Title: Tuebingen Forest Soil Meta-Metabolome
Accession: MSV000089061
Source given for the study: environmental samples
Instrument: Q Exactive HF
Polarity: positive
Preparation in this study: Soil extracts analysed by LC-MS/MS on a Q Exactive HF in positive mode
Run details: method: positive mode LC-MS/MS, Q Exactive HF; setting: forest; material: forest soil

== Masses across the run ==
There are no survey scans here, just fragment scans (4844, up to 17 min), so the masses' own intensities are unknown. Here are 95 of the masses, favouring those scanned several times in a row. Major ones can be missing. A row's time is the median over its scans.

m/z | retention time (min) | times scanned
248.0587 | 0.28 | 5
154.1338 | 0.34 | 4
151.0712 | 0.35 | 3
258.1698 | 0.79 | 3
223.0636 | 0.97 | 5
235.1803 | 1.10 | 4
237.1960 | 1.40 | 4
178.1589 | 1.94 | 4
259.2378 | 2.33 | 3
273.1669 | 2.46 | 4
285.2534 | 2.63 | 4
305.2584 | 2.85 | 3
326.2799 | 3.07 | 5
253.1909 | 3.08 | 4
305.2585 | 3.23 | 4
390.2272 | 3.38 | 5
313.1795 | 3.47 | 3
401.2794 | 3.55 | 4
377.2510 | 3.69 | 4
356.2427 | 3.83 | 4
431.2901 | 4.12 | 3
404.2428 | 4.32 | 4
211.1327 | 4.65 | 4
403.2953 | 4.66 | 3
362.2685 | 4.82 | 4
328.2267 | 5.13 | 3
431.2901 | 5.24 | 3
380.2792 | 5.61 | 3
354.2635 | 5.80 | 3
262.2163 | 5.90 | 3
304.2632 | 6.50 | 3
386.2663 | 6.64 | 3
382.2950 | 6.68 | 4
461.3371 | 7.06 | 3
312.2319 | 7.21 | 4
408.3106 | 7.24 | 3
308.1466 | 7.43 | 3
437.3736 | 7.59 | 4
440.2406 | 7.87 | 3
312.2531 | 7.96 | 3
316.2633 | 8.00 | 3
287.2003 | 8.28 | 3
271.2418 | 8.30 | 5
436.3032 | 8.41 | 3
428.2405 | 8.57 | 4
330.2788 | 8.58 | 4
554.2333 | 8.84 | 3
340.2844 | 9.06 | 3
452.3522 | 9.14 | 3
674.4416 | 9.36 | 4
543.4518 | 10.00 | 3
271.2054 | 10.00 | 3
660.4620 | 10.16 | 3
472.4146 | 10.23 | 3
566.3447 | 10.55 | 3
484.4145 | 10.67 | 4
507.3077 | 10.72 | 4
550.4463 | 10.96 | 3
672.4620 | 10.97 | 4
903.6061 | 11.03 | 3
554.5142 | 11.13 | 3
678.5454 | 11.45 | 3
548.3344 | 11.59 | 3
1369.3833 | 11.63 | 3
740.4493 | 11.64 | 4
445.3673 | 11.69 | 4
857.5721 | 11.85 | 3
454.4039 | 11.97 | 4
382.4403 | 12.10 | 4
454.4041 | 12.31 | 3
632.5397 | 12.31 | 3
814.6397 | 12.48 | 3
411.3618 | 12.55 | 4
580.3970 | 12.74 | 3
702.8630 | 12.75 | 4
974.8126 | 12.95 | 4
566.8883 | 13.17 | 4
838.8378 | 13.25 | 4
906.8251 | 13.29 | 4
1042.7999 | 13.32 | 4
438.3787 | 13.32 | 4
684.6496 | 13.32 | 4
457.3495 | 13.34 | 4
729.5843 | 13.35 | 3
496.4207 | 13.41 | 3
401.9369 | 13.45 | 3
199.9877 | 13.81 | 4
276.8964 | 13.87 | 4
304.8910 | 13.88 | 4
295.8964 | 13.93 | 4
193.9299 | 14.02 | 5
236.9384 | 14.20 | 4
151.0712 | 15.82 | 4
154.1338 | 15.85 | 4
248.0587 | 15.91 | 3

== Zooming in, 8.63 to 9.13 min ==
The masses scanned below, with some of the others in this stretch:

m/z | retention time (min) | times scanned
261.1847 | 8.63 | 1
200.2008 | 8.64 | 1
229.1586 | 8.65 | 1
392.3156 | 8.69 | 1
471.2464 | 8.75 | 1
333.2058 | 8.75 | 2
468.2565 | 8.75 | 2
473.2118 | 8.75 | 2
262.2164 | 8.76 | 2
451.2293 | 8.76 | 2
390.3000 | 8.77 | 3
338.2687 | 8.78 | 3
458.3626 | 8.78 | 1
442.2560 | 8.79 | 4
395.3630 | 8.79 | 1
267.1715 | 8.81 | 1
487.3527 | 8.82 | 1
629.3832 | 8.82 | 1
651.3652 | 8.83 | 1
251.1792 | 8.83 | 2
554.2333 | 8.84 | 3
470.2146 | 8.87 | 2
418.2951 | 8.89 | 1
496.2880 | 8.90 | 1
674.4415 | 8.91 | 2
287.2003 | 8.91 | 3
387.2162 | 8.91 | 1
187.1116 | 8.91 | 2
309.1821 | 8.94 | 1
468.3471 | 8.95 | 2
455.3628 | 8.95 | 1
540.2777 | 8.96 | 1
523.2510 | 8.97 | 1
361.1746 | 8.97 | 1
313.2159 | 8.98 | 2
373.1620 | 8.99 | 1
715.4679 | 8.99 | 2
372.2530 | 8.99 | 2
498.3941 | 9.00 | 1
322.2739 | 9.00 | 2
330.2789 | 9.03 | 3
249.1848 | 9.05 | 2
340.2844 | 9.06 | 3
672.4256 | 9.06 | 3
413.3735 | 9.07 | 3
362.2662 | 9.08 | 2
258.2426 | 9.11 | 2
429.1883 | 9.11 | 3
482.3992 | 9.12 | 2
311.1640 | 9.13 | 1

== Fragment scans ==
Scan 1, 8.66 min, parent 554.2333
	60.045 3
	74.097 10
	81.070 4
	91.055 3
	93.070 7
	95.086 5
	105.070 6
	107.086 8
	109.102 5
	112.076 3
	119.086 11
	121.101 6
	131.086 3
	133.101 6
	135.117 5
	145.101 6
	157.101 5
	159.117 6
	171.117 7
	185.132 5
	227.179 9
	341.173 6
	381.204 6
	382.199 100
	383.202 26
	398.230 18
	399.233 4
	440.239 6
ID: By mass alone: 171.117 C13H15+, 119.086 C9H11+, 107.086 C8H11+, 105.070 C8H9+, 93.070 C7H9+.

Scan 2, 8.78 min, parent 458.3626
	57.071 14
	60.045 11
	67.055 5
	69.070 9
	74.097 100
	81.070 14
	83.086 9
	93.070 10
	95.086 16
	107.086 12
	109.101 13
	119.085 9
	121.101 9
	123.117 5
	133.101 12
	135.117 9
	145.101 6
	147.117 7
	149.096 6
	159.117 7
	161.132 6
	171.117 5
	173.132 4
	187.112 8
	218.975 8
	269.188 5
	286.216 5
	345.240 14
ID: The ion is C29H48NO3+. Confidence 1.00.
Peak assignments:
  57.071 C4H9+
  67.055 C5H7+
  69.070 C5H9+
  81.070 C6H9+
  83.086 C6H11+
  93.070 C7H9+
  95.086 C7H11+
  107.086 C8H11+
  109.101 C8H13+
  119.085 C9H11+
  149.096 C10H13O+
  161.132 C12H17+
  171.117 C13H15+
  187.112 C13H15O+
  286.216 C19H28NO+

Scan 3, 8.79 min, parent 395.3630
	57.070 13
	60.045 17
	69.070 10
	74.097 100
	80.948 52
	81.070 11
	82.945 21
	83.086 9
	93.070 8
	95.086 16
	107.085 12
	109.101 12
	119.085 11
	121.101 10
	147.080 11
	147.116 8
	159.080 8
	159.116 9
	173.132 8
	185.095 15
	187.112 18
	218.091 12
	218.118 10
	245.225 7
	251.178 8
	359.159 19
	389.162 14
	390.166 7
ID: Best ion formula, uncertain: C24H47N2O2+. Another ion of the same compound would help confirm this. Confidence 0.68.
Peak assignments:
  57.070 C4H9+
  60.045 C2H6NO+
  69.070 C5H9+
  74.097 C4H12N+
  81.070 C6H9+
  83.086 C6H11+
  93.070 C7H9+
  95.086 C7H11+
  107.085 C8H11+
  109.101 C8H13+
  119.085 C9H11+
  147.080 C10H11O+
  159.080 C11H11O+
  187.112 C13H15O+

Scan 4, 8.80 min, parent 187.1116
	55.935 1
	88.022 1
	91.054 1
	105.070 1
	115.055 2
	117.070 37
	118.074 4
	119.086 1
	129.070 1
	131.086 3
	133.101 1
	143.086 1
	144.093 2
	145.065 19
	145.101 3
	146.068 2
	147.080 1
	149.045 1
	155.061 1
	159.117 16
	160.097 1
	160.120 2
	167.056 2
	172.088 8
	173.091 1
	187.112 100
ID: The ion is C13H15O+. Confidence 1.00.
Peak assignments:
  115.055 C9H7+
  117.070 C9H9+
  145.065 C10H9O+
  172.088 C12H12O+•
  187.112 C13H15O+ precursor

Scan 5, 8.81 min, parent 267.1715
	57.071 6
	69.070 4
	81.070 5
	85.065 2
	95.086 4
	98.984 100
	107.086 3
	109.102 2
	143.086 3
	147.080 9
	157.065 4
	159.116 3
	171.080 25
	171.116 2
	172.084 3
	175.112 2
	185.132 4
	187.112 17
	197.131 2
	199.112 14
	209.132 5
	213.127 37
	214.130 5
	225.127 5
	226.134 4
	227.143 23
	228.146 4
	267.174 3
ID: The ion is C17H24NaO+. Another ion of the same compound would help confirm this. Confidence 0.97.
Peak assignments:
  57.071 C4H9+
  81.070 C6H9+
  95.086 C7H11+
  147.080 C10H11O+
  187.112 C13H15O+
  267.174 C17H24NaO+ precursor

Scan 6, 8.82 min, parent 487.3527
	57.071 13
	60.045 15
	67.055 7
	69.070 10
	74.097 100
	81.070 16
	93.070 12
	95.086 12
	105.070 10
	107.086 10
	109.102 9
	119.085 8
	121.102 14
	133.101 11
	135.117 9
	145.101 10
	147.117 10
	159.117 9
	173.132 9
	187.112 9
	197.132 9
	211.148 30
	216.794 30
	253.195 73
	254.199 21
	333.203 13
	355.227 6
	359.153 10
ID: By mass alone: 119.085 C9H11+, 109.102 C8H13+, 107.086 C8H11+, 105.070 C8H9+, 95.086 C7H11+, 93.070 C7H9+, 81.070 C6H9+, 67.055 C5H7+.

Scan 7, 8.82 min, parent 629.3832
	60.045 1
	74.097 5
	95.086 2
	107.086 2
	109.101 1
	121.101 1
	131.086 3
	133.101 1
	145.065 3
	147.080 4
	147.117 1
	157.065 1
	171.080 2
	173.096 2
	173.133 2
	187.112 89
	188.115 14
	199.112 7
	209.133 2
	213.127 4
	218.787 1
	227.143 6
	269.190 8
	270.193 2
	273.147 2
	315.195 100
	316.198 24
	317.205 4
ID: The ion is C40H53O6+. Confidence 0.96. Class: Prenol lipids.
Peak assignments:
  187.112 C13H15O+
  199.112 C14H15O+
  227.143 C16H19O+
  269.190 C19H25O+
  315.195 C20H27O3+

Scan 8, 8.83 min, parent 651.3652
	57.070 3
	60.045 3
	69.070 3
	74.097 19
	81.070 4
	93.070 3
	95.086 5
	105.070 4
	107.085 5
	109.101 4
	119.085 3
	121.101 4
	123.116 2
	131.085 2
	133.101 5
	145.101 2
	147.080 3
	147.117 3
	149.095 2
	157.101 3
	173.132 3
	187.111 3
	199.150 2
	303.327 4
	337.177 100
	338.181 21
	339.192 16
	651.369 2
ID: The ion is C40H52NaO6+. Confidence 0.98.
Peak assignments:
  81.070 C6H9+
  95.086 C7H11+
  107.085 C8H11+
  109.101 C8H13+
  337.177 C20H26NaO3+
  651.369 C40H52NaO6+ precursor

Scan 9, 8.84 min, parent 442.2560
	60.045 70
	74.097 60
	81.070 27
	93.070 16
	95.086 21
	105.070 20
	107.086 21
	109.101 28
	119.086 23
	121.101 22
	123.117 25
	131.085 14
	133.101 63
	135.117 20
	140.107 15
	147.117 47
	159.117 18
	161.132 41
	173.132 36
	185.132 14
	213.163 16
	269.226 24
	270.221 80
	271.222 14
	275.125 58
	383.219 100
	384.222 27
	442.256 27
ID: Best ion formula, uncertain: C24H37NNaO5+. Another ion of the same compound would help confirm this. Confidence 0.70.
Peak assignments:
  60.045 C2H6NO+
  74.097 C4H12N+
  81.070 C6H9+
  93.070 C7H9+
  95.086 C7H11+
  105.070 C8H9+
  107.086 C8H11+
  109.101 C8H13+
  119.086 C9H11+
  140.107 C8H14NO+
  161.132 C12H17+
  185.132 C14H17+
  213.163 C16H21+
  269.226 C20H29+
  270.221 C19H28N+
  275.125 C14H20NaO4+
  383.219 C22H32NaO4+
  442.256 C24H37NNaO5+ precursor

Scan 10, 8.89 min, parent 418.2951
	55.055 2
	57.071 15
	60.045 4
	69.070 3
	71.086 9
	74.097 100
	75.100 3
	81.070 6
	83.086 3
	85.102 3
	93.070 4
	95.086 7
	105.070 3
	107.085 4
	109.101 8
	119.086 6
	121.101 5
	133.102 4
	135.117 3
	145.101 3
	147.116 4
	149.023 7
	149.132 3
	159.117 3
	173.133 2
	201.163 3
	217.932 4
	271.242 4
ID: The ion is C25H40NO4+. Confidence 0.99. Class: Prenol lipids.
Peak assignments:
  57.071 C4H9+
  71.086 C5H11+
  81.070 C6H9+
  95.086 C7H11+
  107.085 C8H11+
  109.101 C8H13+
  119.086 C9H11+
  149.023 C8H5O3+

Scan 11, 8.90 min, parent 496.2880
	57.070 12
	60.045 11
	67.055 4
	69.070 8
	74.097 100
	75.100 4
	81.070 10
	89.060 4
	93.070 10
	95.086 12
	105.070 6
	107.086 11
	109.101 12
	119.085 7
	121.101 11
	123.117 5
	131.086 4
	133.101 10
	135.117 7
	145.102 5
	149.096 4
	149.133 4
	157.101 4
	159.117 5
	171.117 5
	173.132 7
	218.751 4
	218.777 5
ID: By mass alone: 119.085 C9H11+, 109.101 C8H13+, 107.086 C8H11+, 95.086 C7H11+, 93.070 C7H9+, 81.070 C6H9+.

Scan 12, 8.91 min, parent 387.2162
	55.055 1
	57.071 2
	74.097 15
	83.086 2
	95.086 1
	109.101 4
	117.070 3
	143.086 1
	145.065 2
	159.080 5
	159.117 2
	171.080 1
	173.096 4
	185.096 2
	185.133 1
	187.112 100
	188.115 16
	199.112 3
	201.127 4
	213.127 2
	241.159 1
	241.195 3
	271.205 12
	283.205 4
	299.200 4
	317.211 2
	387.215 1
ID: Likely formula C23H30O5 ([M+H]+, ion C23H31O5+). Confidence 0.95.
Peak assignments:
  109.101 C8H13+
  159.080 C11H11O+
  173.096 C12H13O+
  187.112 C13H15O+
  271.205 C19H27O+
  299.200 C20H27O2+
  387.215 C23H31O5+ precursor

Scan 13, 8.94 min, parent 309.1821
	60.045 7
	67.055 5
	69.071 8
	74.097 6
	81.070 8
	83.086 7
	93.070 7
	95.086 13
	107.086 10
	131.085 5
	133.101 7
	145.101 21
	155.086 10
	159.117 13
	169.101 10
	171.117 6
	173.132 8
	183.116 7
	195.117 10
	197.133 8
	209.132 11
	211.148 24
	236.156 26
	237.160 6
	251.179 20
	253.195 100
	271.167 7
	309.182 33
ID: The ion is C19H26NaO2+. Another ion of the same compound would help confirm this. Confidence 0.97.
Peak assignments:
  67.055 C5H7+
  69.071 C5H9+
  81.070 C6H9+
  83.086 C6H11+
  93.070 C7H9+
  95.086 C7H11+
  107.086 C8H11+
  155.086 C12H11+
  169.101 C13H13+
  171.117 C13H15+
  183.116 C14H15+
  195.117 C15H15+
  197.133 C15H17+
  209.132 C16H17+
  211.148 C16H19+
  236.156 C18H20+•
  251.179 C19H23+
  271.167 C16H24NaO2+
  309.182 C19H26NaO2+ precursor

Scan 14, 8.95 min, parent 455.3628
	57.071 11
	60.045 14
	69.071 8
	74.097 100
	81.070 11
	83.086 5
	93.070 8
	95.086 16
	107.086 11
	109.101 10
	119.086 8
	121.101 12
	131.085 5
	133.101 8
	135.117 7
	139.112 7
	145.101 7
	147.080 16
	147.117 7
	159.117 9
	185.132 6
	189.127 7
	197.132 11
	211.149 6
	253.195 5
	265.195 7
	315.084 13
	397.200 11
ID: By mass alone: 139.112 C9H15O+, 119.086 C9H11+, 109.101 C8H13+, 107.086 C8H11+, 95.086 C7H11+, 93.070 C7H9+, 83.086 C6H11+.

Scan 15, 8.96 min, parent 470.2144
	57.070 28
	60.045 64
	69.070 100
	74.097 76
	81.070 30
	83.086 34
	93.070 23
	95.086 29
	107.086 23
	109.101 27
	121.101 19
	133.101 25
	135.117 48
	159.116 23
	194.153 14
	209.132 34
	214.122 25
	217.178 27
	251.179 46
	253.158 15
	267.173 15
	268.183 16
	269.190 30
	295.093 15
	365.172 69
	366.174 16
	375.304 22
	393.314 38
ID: By mass alone: 109.101 C8H13+, 107.086 C8H11+, 95.086 C7H11+, 81.070 C6H9+.

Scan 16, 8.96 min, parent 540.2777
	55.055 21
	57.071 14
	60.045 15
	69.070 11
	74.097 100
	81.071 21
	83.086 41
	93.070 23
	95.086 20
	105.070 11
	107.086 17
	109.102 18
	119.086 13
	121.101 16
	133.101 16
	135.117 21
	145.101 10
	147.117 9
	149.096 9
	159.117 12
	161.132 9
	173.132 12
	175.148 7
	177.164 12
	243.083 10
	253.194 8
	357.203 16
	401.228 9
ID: By mass alone: 161.132 C12H17+, 149.096 C10H13O+, 119.086 C9H11+, 109.102 C8H13+, 107.086 C8H11+, 105.070 C8H9+, 95.086 C7H11+, 93.070 C7H9+, 83.086 C6H11+, 69.070 C5H9+.

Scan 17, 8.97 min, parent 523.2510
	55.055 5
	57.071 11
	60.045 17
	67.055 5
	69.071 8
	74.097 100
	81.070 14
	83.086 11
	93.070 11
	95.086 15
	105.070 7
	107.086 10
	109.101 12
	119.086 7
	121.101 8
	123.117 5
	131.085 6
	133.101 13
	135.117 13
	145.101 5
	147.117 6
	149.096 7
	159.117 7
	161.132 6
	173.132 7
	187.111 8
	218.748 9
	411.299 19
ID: By mass alone: 161.132 C12H17+, 119.086 C9H11+, 109.101 C8H13+, 105.070 C8H9+, 95.086 C7H11+, 81.070 C6H9+.

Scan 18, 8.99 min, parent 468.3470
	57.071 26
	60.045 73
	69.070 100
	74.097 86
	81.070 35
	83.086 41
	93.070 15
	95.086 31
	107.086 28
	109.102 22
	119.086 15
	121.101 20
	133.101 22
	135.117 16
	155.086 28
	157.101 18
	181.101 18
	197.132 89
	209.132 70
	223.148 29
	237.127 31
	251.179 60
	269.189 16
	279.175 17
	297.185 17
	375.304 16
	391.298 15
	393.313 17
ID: Best ion formula, uncertain: C30H46NO3+. Another ion of the same compound would help confirm this. Confidence 0.59.
Peak assignments:
  57.071 C4H9+
  60.045 C2H6NO+
  69.070 C5H9+
  74.097 C4H12N+
  81.070 C6H9+
  83.086 C6H11+
  93.070 C7H9+
  95.086 C7H11+
  107.086 C8H11+
  109.102 C8H13+
  119.086 C9H11+
  155.086 C12H11+
  157.101 C12H13+
  181.101 C14H13+
  197.132 C15H17+
  209.132 C16H17+
  223.148 C17H19+
  237.127 C17H17O+
  251.179 C19H23+
  279.175 C20H23O+
  297.185 C20H25O2+
  375.304 C28H39+

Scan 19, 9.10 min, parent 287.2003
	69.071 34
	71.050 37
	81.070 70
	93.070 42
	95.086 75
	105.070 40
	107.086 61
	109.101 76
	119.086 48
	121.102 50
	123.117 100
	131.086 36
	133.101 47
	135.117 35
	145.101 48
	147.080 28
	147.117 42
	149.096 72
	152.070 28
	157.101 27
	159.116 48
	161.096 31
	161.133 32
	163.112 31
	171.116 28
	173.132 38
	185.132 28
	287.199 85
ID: The ion is C19H27O2+. Confidence 1.00.
Peak assignments:
  69.071 C5H9+
  71.050 C4H7O+
  81.070 C6H9+
  93.070 C7H9+
  95.086 C7H11+
  105.070 C8H9+
  107.086 C8H11+
  109.101 C8H13+
  119.086 C9H11+
  147.080 C10H11O+
  149.096 C10H13O+
  157.101 C12H13+
  161.096 C11H13O+
  161.133 C12H17+
  163.112 C11H15O+
  171.116 C13H15+
  185.132 C14H17+
  287.199 C19H27O2+ precursor

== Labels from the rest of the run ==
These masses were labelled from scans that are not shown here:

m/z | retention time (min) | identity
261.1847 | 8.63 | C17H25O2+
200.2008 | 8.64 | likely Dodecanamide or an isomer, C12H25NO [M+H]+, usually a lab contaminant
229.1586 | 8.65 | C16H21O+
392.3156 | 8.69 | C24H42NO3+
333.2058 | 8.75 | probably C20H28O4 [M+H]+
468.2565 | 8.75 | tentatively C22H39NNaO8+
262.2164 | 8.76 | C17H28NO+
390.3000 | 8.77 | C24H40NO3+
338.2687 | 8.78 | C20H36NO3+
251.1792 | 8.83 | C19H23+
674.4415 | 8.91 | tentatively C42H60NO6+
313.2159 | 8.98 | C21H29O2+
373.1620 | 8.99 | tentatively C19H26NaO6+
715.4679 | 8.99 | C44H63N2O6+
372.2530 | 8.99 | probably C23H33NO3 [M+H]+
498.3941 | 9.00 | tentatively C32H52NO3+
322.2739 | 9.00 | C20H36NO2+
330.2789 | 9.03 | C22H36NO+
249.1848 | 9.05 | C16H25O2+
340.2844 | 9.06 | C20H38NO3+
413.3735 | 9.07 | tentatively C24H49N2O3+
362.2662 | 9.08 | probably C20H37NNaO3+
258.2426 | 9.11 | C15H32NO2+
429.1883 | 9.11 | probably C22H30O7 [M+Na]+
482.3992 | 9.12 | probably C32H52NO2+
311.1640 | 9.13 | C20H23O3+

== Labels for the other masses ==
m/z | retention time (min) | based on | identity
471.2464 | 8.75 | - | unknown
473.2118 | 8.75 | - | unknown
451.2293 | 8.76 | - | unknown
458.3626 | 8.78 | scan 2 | C29H48NO3+
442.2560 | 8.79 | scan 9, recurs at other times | tentatively C24H37NNaO5+ (perhaps background, or a peak's tail)
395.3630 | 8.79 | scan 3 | tentatively C24H47N2O2+
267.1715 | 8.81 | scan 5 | probably C17H24NaO+
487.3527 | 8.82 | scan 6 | unknown
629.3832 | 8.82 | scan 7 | C40H53O6+
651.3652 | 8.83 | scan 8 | C40H52NaO6+
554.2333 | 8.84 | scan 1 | unknown
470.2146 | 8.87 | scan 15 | unknown
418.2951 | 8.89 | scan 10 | C25H40NO4+
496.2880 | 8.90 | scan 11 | unknown
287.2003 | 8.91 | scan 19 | C19H27O2+
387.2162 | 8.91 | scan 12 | probably C23H30O5 [M+H]+
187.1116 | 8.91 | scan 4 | C13H15O+
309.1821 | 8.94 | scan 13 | probably C19H26NaO2+
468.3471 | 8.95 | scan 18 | tentatively C30H46NO3+
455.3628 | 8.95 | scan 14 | unknown
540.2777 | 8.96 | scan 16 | unknown
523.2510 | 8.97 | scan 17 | unknown
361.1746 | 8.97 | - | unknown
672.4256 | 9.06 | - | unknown